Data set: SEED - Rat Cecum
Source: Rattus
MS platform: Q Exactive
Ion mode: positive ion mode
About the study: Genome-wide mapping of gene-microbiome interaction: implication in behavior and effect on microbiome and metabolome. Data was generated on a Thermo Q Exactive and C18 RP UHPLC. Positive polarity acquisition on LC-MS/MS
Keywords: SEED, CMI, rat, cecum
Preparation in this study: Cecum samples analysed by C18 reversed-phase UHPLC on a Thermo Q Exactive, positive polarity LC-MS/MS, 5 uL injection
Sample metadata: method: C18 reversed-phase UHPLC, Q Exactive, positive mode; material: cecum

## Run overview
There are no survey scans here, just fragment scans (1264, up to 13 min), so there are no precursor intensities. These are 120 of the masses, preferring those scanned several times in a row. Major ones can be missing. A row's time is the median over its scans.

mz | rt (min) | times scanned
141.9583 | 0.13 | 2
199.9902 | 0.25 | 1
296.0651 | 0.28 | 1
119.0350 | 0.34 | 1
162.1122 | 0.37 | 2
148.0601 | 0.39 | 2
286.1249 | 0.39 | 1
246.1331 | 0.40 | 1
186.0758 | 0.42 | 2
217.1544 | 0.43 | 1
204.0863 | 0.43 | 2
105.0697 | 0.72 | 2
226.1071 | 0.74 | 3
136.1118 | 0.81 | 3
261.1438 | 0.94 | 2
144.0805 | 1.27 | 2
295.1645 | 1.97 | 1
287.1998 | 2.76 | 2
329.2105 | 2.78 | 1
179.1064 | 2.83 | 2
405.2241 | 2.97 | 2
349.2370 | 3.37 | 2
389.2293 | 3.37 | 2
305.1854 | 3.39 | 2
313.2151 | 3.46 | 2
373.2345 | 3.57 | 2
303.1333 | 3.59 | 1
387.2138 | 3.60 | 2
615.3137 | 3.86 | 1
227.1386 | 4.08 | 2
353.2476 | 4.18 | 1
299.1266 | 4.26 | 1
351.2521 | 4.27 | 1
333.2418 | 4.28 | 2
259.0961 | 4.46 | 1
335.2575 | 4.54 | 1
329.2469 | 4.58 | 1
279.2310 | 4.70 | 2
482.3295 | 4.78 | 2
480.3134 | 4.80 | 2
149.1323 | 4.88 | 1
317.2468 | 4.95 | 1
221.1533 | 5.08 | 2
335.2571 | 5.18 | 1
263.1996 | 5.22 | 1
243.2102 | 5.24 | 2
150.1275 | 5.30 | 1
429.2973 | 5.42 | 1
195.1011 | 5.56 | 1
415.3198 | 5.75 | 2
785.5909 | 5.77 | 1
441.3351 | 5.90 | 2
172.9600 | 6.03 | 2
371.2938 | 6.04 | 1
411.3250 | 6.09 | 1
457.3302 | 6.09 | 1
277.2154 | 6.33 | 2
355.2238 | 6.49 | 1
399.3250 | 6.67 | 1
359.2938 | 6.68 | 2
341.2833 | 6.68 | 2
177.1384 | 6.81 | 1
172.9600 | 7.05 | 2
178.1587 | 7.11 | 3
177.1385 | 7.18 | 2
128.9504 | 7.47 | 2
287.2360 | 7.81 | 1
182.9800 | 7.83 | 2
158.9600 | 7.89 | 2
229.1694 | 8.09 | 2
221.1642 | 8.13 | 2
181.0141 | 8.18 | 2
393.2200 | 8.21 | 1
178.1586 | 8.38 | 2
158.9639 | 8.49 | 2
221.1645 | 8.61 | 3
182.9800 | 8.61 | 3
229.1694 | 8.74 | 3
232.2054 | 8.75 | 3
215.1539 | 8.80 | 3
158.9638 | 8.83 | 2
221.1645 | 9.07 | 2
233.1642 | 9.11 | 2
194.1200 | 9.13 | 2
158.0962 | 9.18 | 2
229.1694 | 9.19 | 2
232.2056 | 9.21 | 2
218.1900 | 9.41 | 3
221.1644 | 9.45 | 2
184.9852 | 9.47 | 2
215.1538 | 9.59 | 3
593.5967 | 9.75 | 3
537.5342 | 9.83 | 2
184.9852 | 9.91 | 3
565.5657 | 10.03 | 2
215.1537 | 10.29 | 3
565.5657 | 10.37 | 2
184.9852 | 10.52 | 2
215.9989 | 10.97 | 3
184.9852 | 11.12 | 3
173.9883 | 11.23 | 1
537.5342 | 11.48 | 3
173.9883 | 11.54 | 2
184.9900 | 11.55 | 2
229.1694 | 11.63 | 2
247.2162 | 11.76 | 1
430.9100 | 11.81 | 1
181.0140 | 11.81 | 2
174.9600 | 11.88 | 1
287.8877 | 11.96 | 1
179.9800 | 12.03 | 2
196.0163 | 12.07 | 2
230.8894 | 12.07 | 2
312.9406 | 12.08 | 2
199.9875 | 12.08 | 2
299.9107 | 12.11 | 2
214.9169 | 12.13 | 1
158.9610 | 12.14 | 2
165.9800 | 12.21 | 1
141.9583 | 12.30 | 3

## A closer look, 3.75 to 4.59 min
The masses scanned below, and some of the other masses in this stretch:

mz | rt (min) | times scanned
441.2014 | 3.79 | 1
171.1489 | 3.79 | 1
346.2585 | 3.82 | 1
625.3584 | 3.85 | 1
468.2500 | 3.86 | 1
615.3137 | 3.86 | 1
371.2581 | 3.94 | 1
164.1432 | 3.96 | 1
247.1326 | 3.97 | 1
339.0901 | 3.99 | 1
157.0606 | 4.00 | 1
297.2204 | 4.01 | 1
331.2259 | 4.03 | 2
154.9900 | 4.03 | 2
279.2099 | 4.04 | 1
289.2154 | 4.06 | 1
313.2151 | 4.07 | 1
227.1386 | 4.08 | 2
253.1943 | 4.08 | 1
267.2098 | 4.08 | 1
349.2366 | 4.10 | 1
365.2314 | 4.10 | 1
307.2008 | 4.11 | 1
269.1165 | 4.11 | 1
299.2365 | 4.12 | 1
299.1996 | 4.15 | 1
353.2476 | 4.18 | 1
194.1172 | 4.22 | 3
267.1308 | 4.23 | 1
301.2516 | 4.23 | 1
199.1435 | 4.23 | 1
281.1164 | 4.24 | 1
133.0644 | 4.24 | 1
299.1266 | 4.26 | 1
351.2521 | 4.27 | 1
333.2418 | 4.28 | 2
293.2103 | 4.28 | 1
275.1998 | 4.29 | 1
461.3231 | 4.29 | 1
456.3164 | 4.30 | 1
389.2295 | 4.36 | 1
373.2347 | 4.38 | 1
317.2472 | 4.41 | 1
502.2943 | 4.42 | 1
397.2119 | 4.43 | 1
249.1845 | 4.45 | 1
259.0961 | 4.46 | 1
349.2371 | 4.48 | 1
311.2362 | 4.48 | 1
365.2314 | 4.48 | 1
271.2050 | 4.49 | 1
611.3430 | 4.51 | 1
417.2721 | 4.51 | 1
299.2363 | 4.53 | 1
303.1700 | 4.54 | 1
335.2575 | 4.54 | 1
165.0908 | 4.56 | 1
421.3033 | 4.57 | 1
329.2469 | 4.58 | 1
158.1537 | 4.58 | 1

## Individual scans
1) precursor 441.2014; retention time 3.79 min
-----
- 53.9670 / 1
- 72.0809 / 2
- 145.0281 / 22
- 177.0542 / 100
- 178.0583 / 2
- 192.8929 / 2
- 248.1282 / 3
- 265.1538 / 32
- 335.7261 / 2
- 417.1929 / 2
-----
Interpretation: Formula C24H28N2O6, ion [M+H]+. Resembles Diferuloyl putrescine (c1(OC)cc(C=CC(=O)NCCCCNC(=O)C=Cc2ccc(O)c(OC)c2)ccc1O) but not peak for peak; possibly an isomer.
Annotated peaks: 145.0281 = C9H5O2+; 177.0542 = C10H9O3+; 248.1282 = C14H18NO3+; 265.1538 = C14H21N2O3+

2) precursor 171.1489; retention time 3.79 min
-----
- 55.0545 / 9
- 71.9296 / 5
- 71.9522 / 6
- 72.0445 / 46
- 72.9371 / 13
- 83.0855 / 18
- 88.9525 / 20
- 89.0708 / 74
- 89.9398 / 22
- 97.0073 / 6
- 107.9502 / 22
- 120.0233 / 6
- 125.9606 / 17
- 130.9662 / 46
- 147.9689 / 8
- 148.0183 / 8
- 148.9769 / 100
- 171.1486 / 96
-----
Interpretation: Tentative composition C9H19N2O+.

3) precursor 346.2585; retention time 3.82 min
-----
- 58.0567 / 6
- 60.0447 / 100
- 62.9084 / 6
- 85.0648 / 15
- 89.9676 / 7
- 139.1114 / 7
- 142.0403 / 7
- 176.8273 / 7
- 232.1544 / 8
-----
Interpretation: Tentative composition C18H36NO5+. A better scan would help confirm this.
Annotated peaks: 60.0447 = C2H6NO+; 85.0648 = C5H9O+; 139.1114 = C9H15O+; 232.1544 = C11H22NO4+

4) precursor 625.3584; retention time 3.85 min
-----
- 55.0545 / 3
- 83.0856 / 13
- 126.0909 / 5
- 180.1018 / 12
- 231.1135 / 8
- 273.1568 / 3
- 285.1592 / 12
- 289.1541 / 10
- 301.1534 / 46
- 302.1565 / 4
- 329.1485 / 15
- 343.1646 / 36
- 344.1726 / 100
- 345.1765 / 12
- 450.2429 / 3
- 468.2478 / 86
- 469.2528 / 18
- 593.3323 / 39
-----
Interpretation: Ion C34H49N4O7+, likely [M+H]+ of C34H48N4O7; structure open. Likely class: Tetrapyrroles and derivatives.
Annotated peaks: 83.0856 = C6H11+; 126.0909 = C7H12NO+; 180.1018 = C10H14NO2+; 285.1592 = C17H21N2O2+; 289.1541 = C16H21N2O3+; 301.1534 = C17H21N2O3+; 329.1485 = C18H21N2O4+; 343.1646 = C19H23N2O4+; 344.1726 = C19H24N2O4+•; 468.2478 = C26H34N3O5+; 593.3323 = C33H45N4O6+ loss of CH4O

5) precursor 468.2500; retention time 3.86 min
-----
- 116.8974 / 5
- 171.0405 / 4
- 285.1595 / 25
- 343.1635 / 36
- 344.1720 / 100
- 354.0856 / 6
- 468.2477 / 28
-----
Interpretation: Tentative composition C26H39KNO4+. This ion alone may not settle the call.

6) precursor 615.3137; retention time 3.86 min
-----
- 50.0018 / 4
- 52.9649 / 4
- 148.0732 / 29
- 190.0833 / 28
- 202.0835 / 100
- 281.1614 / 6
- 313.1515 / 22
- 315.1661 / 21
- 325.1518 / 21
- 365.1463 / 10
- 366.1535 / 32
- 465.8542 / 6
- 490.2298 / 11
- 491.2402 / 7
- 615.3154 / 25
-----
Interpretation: Tentatively Urobilinogen, CCC1=C(C)C(Cc2[nH]c(Cc3[nH]c(CC4NC(=O)C(C)=C4CC)c(C)c3CCC(=O)O)c(CCC(=O)O)c2C)NC1=O (C33H44N4O6, [M+Na]+). Likely class: Tetrapyrroles and derivatives.
Candidates for C33H44N4O6 [M+Na]+, with the chance of each: Urobilinogen, CCC1=C(C)C(Cc2[nH]c(Cc3[nH]c(CC4NC(=O)C(C)=C4CC)c(C)c3CCC(=O)O)c(CCC(=O)O)c2C)NC1=O: 0.69; CCC1=C(C)C(Cc2[nH]c(Cc3[nH]c(CC4NC(=O)C(CC)=C4C)c(C)c3CCC(=O)O)c(CCC(=O)O)c2C)NC1=O: 0.08; not listed: 0.23
Annotated peaks: 50.0018 = C3N+; 148.0732 = C7H11NNaO+; 190.0833 = C9H13NNaO2+; 202.0835 = C10H13NNaO2+; 281.1614 = C16H22N2NaO+; 313.1515 = C16H22N2NaO3+; 315.1661 = C13H23N4O5+; 325.1518 = C17H22N2NaO3+; 365.1463 = C19H22N2NaO4+; 490.2298 = C26H33N3NaO5+; 615.3154 = C33H44N4NaO6+ precursor

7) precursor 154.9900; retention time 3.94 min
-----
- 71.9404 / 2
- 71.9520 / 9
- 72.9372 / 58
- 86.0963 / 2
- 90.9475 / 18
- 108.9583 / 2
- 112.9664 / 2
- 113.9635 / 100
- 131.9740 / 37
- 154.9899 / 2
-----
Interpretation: Reads as inorganic or metal-containing ion.

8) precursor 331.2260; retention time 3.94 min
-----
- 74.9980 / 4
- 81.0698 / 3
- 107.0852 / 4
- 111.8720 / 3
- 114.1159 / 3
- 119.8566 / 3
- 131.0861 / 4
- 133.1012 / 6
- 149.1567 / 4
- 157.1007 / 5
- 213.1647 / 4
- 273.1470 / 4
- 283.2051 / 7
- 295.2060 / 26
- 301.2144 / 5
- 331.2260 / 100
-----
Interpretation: The ion is C21H31O3+.
Candidates, with the chance of each: CC(=O)C1CC(O)CC2=CCC3C4CCC(=O)C4(C)CCC3C21C as [M+H]+: 0.09; CC(=O)C1CCC2C3C(O)C=C4CC(O)CCC4(C)C3C(O)CC12C as [M+H-H2O]+: 0.05; CC12CCC(O)CC1=CCC1C2CCC2(C)C1CCC21OCC1=O as [M+H]+: 0.05; not listed: 0.81
Annotated peaks: 81.0698 = C6H9+; 107.0852 = C8H11+; 131.0861 = C10H11+; 133.1012 = C10H13+; 157.1007 = C12H13+; 273.1470 = C17H21O3+ loss of C4H10; 283.2051 = C20H27O+ loss of CH4O2; 295.2060 = C21H27O+ loss of 2 H2O; 331.2260 = C21H31O3+ precursor

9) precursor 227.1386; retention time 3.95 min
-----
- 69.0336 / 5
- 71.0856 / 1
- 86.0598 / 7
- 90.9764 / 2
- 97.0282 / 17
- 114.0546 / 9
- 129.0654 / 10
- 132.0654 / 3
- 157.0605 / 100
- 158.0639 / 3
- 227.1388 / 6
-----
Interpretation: Ion C11H19N2O3+, likely [M+H]+ of C11H18N2O3; structure open. Likely class: Azolidines.
Annotated peaks: 69.0336 = C4H5O+; 86.0598 = C4H8NO+; 97.0282 = C5H5O2+; 114.0546 = C5H8NO2+; 129.0654 = C5H9N2O2+ loss of C6H10O; 157.0605 = C6H9N2O3+ loss of C5H10; 227.1388 = C11H19N2O3+ precursor

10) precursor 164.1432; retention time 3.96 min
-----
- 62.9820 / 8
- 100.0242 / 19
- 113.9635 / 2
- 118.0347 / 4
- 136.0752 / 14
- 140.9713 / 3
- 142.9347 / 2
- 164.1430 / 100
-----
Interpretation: The ion is C11H18N+. A better scan would help confirm this.

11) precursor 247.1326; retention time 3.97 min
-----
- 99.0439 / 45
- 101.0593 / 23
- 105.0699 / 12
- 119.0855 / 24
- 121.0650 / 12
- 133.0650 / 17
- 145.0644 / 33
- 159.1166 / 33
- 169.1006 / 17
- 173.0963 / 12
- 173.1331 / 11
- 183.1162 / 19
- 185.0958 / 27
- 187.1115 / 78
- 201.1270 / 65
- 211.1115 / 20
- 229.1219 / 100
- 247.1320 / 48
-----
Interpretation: The ion is C15H19O3+.
Annotated peaks: 99.0439 = C5H7O2+; 101.0593 = C5H9O2+; 105.0699 = C8H9+; 119.0855 = C9H11+; 121.0650 = C8H9O+; 133.0650 = C9H9O+; 145.0644 = C10H9O+; 159.1166 = C12H15+ loss of C3H4O3; 169.1006 = C13H13+ loss of C2H6O3; 173.0963 = C12H13O+ loss of C3H6O2; 173.1331 = C13H17+ loss of C2H2O3; 183.1162 = C14H15+ loss of CH2O2 + H2O; 185.0958 = C13H13O+ loss of C2H6O2; 187.1115 = C13H15O+ loss of C2H4O2; 201.1270 = C14H17O+ loss of CH2O2; 211.1115 = C15H15O+ loss of 2 H2O; 229.1219 = C15H17O2+ loss of H2O; 247.1320 = C15H19O3+ precursor

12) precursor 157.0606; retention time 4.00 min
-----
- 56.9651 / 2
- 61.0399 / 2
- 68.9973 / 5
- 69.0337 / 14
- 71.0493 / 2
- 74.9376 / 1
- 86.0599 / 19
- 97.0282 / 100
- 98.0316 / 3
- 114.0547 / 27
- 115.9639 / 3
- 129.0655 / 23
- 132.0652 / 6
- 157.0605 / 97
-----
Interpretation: The ion is C6H9N2O3+. May be an in-source fragment.
Annotated peaks: 68.9973 = C3HO2+ loss of C3H8N2O; 69.0337 = C4H5O+ loss of C2H4N2O2; 86.0599 = C4H8NO+ loss of C2HNO2; 97.0282 = C5H5O2+ loss of CH4N2O; 114.0547 = C5H8NO2+ loss of HNCO; 129.0655 = C5H9N2O2+ loss of CO; 157.0605 = C6H9N2O3+ precursor

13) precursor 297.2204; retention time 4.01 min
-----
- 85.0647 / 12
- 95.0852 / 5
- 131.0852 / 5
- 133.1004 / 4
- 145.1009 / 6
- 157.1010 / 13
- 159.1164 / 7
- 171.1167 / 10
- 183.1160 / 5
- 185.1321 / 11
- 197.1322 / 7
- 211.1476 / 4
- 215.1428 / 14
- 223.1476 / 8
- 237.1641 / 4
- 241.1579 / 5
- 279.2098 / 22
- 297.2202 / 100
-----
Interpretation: The ion is C21H29O+.
Annotated peaks: 85.0647 = C5H9O+; 95.0852 = C7H11+; 131.0852 = C10H11+; 133.1004 = C10H13+; 145.1009 = C11H13+; 157.1010 = C12H13+; 159.1164 = C12H15+; 171.1167 = C13H15+; 183.1160 = C14H15+; 185.1321 = C14H17+; 197.1322 = C15H17+; 211.1476 = C16H19+ loss of C5H10O; 215.1428 = C15H19O+ loss of C6H10; 223.1476 = C17H19+ loss of C4H10O; 237.1641 = C18H21+ loss of C3H8O; 241.1579 = C17H21O+ loss of C4H8; 279.2098 = C21H27+ loss of H2O; 297.2202 = C21H29O+ precursor

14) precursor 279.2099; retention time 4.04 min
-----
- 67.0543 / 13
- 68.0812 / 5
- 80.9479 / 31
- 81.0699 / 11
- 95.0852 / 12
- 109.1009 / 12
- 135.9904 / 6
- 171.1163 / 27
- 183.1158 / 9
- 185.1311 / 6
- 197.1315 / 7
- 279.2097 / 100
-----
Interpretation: Tentative composition C21H27+. A better scan would help confirm this.
Annotated peaks: 67.0543 = C5H7+; 81.0699 = C6H9+; 95.0852 = C7H11+; 109.1009 = C8H13+; 171.1163 = C13H15+; 183.1158 = C14H15+ loss of C7H12; 185.1311 = C14H17+ loss of C7H10; 197.1315 = C15H17+ loss of C6H10; 279.2097 = C21H27+ precursor

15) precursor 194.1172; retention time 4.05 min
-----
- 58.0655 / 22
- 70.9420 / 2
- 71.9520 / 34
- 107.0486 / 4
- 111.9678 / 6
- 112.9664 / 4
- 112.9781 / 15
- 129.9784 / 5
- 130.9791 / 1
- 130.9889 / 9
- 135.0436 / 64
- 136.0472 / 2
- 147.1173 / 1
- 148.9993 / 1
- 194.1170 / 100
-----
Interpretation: Ion C11H16NO2+, likely [M]+ of C11H16NO2; structure open.
Candidates for C11H16NO2 [M]+, with the chance of each: (4-carboxyphenyl)methyl-trimethylazanium, C[N+](C)(C)Cc1ccc(C(=O)O)cc1: 0.48; (3-carboxyphenyl)methyl-trimethylazanium, C[N+](C)(C)Cc1cccc(C(=O)O)c1: 0.03; not listed: 0.49
Annotated peaks: 58.0655 = C3H8N+; 107.0486 = C7H7O+ loss of C4H9NO; 135.0436 = C8H7O2+ loss of C3H9N; 194.1170 = C11H16NO2+ precursor

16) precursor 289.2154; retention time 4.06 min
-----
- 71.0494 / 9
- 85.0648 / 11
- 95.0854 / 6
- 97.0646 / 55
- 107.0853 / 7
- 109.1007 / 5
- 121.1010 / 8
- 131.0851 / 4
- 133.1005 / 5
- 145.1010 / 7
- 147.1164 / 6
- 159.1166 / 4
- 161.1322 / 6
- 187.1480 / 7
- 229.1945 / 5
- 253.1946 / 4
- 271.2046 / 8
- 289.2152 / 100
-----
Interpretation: The ion is C19H29O2+.
Annotated peaks: 71.0494 = C4H7O+; 85.0648 = C5H9O+; 95.0854 = C7H11+; 97.0646 = C6H9O+; 107.0853 = C8H11+; 109.1007 = C8H13+; 121.1010 = C9H13+; 131.0851 = C10H11+; 133.1005 = C10H13+; 145.1010 = C11H13+; 147.1164 = C11H15+; 159.1166 = C12H15+; 161.1322 = C12H17+; 187.1480 = C14H19+; 229.1945 = C17H25+ loss of C2H4O2; 253.1946 = C19H25+ loss of 2 H2O; 271.2046 = C19H27O+ loss of H2O; 289.2152 = C19H29O2+ precursor

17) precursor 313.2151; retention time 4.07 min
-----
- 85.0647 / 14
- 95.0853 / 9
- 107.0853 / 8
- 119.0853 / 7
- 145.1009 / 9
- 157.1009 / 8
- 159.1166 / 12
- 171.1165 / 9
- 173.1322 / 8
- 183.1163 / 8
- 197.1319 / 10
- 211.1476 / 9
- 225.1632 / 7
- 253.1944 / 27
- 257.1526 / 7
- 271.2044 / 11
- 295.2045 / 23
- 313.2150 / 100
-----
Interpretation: The ion is C21H29O2+.
Annotated peaks: 85.0647 = C5H9O+; 95.0853 = C7H11+; 107.0853 = C8H11+; 119.0853 = C9H11+; 145.1009 = C11H13+; 157.1009 = C12H13+; 159.1166 = C12H15+; 171.1165 = C13H15+; 173.1322 = C13H17+; 183.1163 = C14H15+; 197.1319 = C15H17+; 211.1476 = C16H19+; 225.1632 = C17H21+ loss of C4H8O2; 253.1944 = C19H25+ loss of C2H4O2; 257.1526 = C17H21O2+ loss of C4H8; 271.2044 = C19H27O+ loss of C2H2O; 295.2045 = C21H27O+ loss of H2O; 313.2150 = C21H29O2+ precursor

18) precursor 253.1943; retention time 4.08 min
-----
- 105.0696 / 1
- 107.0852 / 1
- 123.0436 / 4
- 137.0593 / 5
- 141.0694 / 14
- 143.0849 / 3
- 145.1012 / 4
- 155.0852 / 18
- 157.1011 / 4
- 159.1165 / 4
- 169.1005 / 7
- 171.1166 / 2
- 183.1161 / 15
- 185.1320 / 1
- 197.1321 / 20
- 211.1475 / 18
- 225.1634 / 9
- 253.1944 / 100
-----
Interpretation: The ion is C19H25+.
Annotated peaks: 105.0696 = C8H9+; 107.0852 = C8H11+; 141.0694 = C11H9+; 143.0849 = C11H11+; 145.1012 = C11H13+; 155.0852 = C12H11+ loss of C7H14; 157.1011 = C12H13+ loss of C7H12; 159.1165 = C12H15+ loss of C7H10; 169.1005 = C13H13+ loss of C6H12; 171.1166 = C13H15+ loss of C6H10; 183.1161 = C14H15+ loss of C5H10; 185.1320 = C14H17+ loss of C5H8; 197.1321 = C15H17+ loss of C4H8; 211.1475 = C16H19+ loss of C3H6; 225.1634 = C17H21+ loss of C2H4; 253.1944 = C19H25+ precursor

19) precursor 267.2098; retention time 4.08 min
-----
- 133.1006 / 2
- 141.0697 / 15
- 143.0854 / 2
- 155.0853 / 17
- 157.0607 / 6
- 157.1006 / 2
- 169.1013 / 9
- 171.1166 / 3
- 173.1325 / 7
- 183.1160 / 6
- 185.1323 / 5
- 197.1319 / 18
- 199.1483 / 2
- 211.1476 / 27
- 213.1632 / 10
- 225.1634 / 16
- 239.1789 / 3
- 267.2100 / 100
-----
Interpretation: The ion is C20H27+.
Candidates for C20H28O [M+H-H2O]+, with the chance of each: Dehydroabietal, CC(C)c1ccc2c(c1)CCC1C(C)(C=O)CCCC21C: 0.16; CC(C)c1ccc2c(c1)C=CC1C2(C)CCC(O)C1(C)C: 0.04; not listed: 0.80
Annotated peaks: 133.1006 = C10H13+; 141.0697 = C11H9+; 143.0854 = C11H11+; 155.0853 = C12H11+; 157.1006 = C12H13+; 169.1013 = C13H13+ loss of C7H14; 171.1166 = C13H15+ loss of C7H12; 173.1325 = C13H17+ loss of C7H10; 183.1160 = C14H15+ loss of C6H12; 185.1323 = C14H17+ loss of C6H10; 197.1319 = C15H17+ loss of C5H10; 199.1483 = C15H19+ loss of C5H8; 211.1476 = C16H19+ loss of C4H8; 213.1632 = C16H21+ loss of C4H6; 225.1634 = C17H21+ loss of C3H6; 239.1789 = C18H23+ loss of C2H4; 267.2100 = C20H27+ precursor

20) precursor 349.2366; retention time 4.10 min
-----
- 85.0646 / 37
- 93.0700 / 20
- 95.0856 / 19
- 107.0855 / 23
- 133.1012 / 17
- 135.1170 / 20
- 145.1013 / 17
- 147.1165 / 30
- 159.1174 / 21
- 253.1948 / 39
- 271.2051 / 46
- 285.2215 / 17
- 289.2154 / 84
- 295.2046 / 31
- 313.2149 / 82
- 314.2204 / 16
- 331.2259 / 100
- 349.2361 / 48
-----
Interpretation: Ion C21H33O4+, likely [M+H]+ of C21H32O4; structure open.
Candidates for C21H32O4 [M+H]+, with the chance of each: CC(=O)C1(O)CCC2C3CCC4CC(O)CCC4(C)C3C(=O)CC21C: 0.35; CC(=O)C1CCC2C3CCC4CC(O)C(O)CC4(C)C3C(=O)CC12C: 0.09; Alfadolone, CC12CC(=O)C3C(CCC4CC(O)CCC43C)C1CCC2C(=O)CO: 0.08; CC(=O)C1CCC2C3CCC4CC(=O)C(O)(O)CC4(C)C3CCC12C: 0.04; CC(=O)C1CCC2C3CCC4CC5(O)CCC4(C)C3(O5)C(O)CC12C: 0.03; not listed: 0.41
Annotated peaks: 85.0646 = C5H9O+; 93.0700 = C7H9+; 95.0856 = C7H11+; 107.0855 = C8H11+; 133.1012 = C10H13+; 135.1170 = C10H15+; 145.1013 = C11H13+; 147.1165 = C11H15+; 159.1174 = C12H15+; 253.1948 = C19H25+; 271.2051 = C19H27O+ loss of C2H6O3; 285.2215 = C20H29O+ loss of CH2O2 + H2O; 289.2154 = C19H29O2+ loss of C2H4O2; 295.2046 = C21H27O+ loss of 3 H2O; 313.2149 = C21H29O2+ loss of 2 H2O; 331.2259 = C21H31O3+ loss of H2O; 349.2361 = C21H33O4+ precursor

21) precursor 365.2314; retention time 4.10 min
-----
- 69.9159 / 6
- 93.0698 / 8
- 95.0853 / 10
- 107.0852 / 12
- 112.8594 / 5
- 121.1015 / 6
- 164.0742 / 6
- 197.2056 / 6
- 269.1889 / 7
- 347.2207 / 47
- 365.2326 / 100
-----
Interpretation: Tentatively Tetrahydrocortisone, CC12CCC(O)CC1CCC1C2C(=O)CC2(C)C1CCC2(O)C(=O)CO (C21H32O5, [M+H]+). Likely class: Steroids and steroid derivatives.
Candidates for C21H32O5 [M+H]+, with the chance of each: Tetrahydrocortisone, CC12CCC(O)CC1CCC1C2C(=O)CC2(C)C1CCC2(O)C(=O)CO: 0.55; O=C1OCC1C1(CCCCC(O)CCCCC2(C3COC3=O)CC2)CC1: 0.05; CCC(C)C(=O)C1C(=O)C(CC=C(C)C)C(O)(C(=O)CCC(C)C)C1=O: 0.05; not listed: 0.35
Annotated peaks: 93.0698 = C7H9+; 95.0853 = C7H11+; 107.0852 = C8H11+; 121.1015 = C9H13+; 269.1889 = C19H25O+; 347.2207 = C21H31O4+ loss of H2O; 365.2326 = C21H33O5+ precursor

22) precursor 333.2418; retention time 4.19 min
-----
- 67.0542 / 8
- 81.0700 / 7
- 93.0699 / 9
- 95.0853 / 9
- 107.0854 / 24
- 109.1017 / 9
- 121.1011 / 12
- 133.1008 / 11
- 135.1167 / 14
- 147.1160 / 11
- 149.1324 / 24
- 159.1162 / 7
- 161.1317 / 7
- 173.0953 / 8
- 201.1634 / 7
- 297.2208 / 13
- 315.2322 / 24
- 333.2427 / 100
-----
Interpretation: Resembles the [M+H-H2O]+ spectrum of ChenoDeoxyCholic acid (CC(CCC(=O)O)C1CCC2C3C(O)CC4CC(O)CCC4(C)C3CCC12C, m/z 375.2894); the precursor differs by -C3H6. Ion formula C21H33O3+. The scaffold is a hypothesis.
Annotated peaks: 67.0542 = C5H7+; 81.0700 = C6H9+; 93.0699 = C7H9+; 95.0853 = C7H11+; 107.0854 = C8H11+; 109.1017 = C8H13+; 121.1011 = C9H13+; 133.1008 = C10H13+; 135.1167 = C10H15+; 147.1160 = C11H15+; 149.1324 = C11H17+; 159.1162 = C12H15+; 161.1317 = C12H17+; 201.1634 = C15H21+; 297.2208 = C21H29O+ loss of 2 H2O; 315.2322 = C21H31O2+ loss of H2O; 333.2427 = C21H33O3+ precursor

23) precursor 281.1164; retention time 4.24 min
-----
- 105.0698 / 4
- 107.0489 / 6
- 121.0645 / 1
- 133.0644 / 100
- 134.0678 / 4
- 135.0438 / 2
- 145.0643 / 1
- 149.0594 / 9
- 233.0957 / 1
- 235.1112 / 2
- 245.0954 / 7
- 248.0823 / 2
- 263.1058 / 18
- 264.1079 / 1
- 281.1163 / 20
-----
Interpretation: The ion is C18H17O3+. Likely class: Furanoid lignans.
Annotated peaks: 107.0489 = C7H7O+; 133.0644 = C9H9O+; 149.0594 = C9H9O2+; 245.0954 = C18H13O+ loss of 2 H2O; 263.1058 = C18H15O2+ loss of H2O; 281.1163 = C18H17O3+ precursor

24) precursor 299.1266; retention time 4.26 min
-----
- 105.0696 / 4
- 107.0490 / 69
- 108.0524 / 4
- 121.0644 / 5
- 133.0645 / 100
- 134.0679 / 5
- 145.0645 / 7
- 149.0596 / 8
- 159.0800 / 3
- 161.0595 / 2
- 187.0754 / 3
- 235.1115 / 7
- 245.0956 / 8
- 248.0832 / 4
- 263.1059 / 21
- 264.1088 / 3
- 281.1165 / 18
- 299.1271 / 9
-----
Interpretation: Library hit: Enterolactone; C18H18O4; [M+H]+; C1OC(=O)C(Cc2cccc(O)c2)C1Cc1cccc(O)c1.
Annotated peaks: 105.0696 = C8H9+; 107.0490 = C7H7O+ from *Cc1cccc(O)c1; 121.0644 = C8H9O+; 133.0645 = C9H9O+; 145.0645 = C10H9O+; 149.0596 = C9H9O2+; 159.0800 = C11H11O+; 161.0595 = C10H9O2+; 187.0754 = C12H11O2+; 235.1115 = C17H15O+ loss of CH2O2 + H2O; 245.0956 = C18H13O+ loss of 3 H2O; 263.1059 = C18H15O2+ loss of 2 H2O; 281.1165 = C18H17O3+ loss of H2O; 299.1271 = C18H19O4+ precursor

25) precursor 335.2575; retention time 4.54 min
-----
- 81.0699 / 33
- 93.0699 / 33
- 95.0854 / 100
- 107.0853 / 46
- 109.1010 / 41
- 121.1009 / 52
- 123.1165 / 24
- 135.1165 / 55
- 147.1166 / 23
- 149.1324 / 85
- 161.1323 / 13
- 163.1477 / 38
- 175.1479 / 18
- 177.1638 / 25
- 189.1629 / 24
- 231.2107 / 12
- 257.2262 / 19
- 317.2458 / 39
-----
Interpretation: The ion is C21H35O3+.
Annotated peaks: 81.0699 = C6H9+; 93.0699 = C7H9+; 95.0854 = C7H11+; 107.0853 = C8H11+; 109.1010 = C8H13+; 121.1009 = C9H13+; 123.1165 = C9H15+; 135.1165 = C10H15+; 147.1166 = C11H15+; 149.1324 = C11H17+; 161.1323 = C12H17+; 163.1477 = C12H19+; 175.1479 = C13H19+; 177.1638 = C13H21+; 189.1629 = C14H21+; 231.2107 = C17H27+; 257.2262 = C19H29+ loss of C2H6O3

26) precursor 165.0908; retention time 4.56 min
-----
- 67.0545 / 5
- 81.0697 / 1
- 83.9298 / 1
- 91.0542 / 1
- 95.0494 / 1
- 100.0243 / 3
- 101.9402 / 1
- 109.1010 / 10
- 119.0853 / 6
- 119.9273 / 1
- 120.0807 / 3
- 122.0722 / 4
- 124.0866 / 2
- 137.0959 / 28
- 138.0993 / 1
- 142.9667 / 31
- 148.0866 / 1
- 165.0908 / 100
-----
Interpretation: The ion is C10H13O2+. Likely class: Organooxygen compounds.
Annotated peaks: 67.0545 = C5H7+ loss of C5H6O2; 109.1010 = C8H13+ loss of C2O2; 119.0853 = C9H11+ loss of CH2O2; 122.0722 = C8H10O+•; 137.0959 = C9H13O+ loss of CO; 165.0908 = C10H13O2+ precursor

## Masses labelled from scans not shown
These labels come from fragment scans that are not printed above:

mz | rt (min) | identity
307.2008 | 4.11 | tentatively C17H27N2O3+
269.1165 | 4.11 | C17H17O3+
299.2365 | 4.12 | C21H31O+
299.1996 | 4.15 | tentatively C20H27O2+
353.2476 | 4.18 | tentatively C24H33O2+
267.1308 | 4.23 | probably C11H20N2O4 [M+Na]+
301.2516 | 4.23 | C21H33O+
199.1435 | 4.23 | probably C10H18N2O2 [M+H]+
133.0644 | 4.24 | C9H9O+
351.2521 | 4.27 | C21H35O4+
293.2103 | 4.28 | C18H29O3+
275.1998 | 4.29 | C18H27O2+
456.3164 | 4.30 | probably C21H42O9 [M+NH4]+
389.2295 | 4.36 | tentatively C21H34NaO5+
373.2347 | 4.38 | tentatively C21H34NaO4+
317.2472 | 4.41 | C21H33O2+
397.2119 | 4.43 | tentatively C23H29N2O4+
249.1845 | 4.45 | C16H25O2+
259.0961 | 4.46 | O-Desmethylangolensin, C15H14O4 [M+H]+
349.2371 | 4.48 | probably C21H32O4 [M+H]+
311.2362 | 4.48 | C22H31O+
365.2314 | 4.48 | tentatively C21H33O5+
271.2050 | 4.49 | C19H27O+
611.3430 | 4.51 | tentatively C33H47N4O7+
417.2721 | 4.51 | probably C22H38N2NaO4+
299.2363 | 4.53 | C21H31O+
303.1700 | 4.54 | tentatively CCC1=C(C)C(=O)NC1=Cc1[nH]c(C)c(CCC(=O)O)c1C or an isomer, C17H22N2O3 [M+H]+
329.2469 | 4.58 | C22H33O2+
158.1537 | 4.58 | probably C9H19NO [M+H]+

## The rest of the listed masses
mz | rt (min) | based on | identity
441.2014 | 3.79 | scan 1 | tentatively Diferuloyl putrescine or an isomer, C24H28N2O6 [M+H]+
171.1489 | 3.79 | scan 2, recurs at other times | tentatively C9H19N2O+ (perhaps background, or a peak's tail)
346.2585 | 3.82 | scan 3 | tentatively C18H36NO5+
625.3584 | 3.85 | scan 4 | probably C34H48N4O7 [M+H]+
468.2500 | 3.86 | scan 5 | tentatively C26H39KNO4+
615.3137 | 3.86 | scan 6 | tentatively Urobilinogen, C33H44N4O6 [M+Na]+
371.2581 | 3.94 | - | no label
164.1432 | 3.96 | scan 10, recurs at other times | probably C11H18N+ (perhaps background, or a peak's tail)
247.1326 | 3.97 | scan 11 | C15H19O3+
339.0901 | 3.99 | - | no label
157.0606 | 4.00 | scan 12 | C6H9N2O3+
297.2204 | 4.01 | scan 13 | C21H29O+
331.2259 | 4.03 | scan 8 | C21H31O3+
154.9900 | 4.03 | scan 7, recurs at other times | probably an inorganic or metal-containing ion (perhaps background, or a peak's tail)
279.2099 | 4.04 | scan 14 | tentatively C21H27+
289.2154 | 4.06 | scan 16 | C19H29O2+
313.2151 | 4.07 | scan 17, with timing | probably [M+H-2H2O]+ of the molecule that gives 349.2366 (C21H32O4)
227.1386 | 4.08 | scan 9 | probably C11H18N2O3 [M+H]+
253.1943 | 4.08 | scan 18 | C19H25+
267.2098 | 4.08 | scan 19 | C20H27+
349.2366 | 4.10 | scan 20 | probably C21H32O4 [M+H]+
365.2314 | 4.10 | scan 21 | tentatively Tetrahydrocortisone, C21H32O5 [M+H]+
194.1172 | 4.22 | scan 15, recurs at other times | probably C11H16NO2 [M]+ (perhaps background, or a peak's tail)
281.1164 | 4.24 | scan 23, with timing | probably [M+H-H2O]+ of the molecule that gives 299.1266 (putatively Enterolactone)
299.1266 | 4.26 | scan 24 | putatively Enterolactone, C18H18O4 [M+H]+
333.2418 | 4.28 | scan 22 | C21H33O3+
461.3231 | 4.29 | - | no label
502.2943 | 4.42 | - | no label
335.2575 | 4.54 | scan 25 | C21H35O3+
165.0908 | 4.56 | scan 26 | C10H13O2+
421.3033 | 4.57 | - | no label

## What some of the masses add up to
- At 4.10 min, 2 masses probably come from one molecule, C21H32O4: 349.2366 [M+H]+ and 313.2151 [M+H-2H2O]+.
- At 4.26 min, 2 masses probably come from one molecule, putatively Enterolactone (C18H18O4): 299.1266 [M+H]+ and 281.1164 [M+H-H2O]+.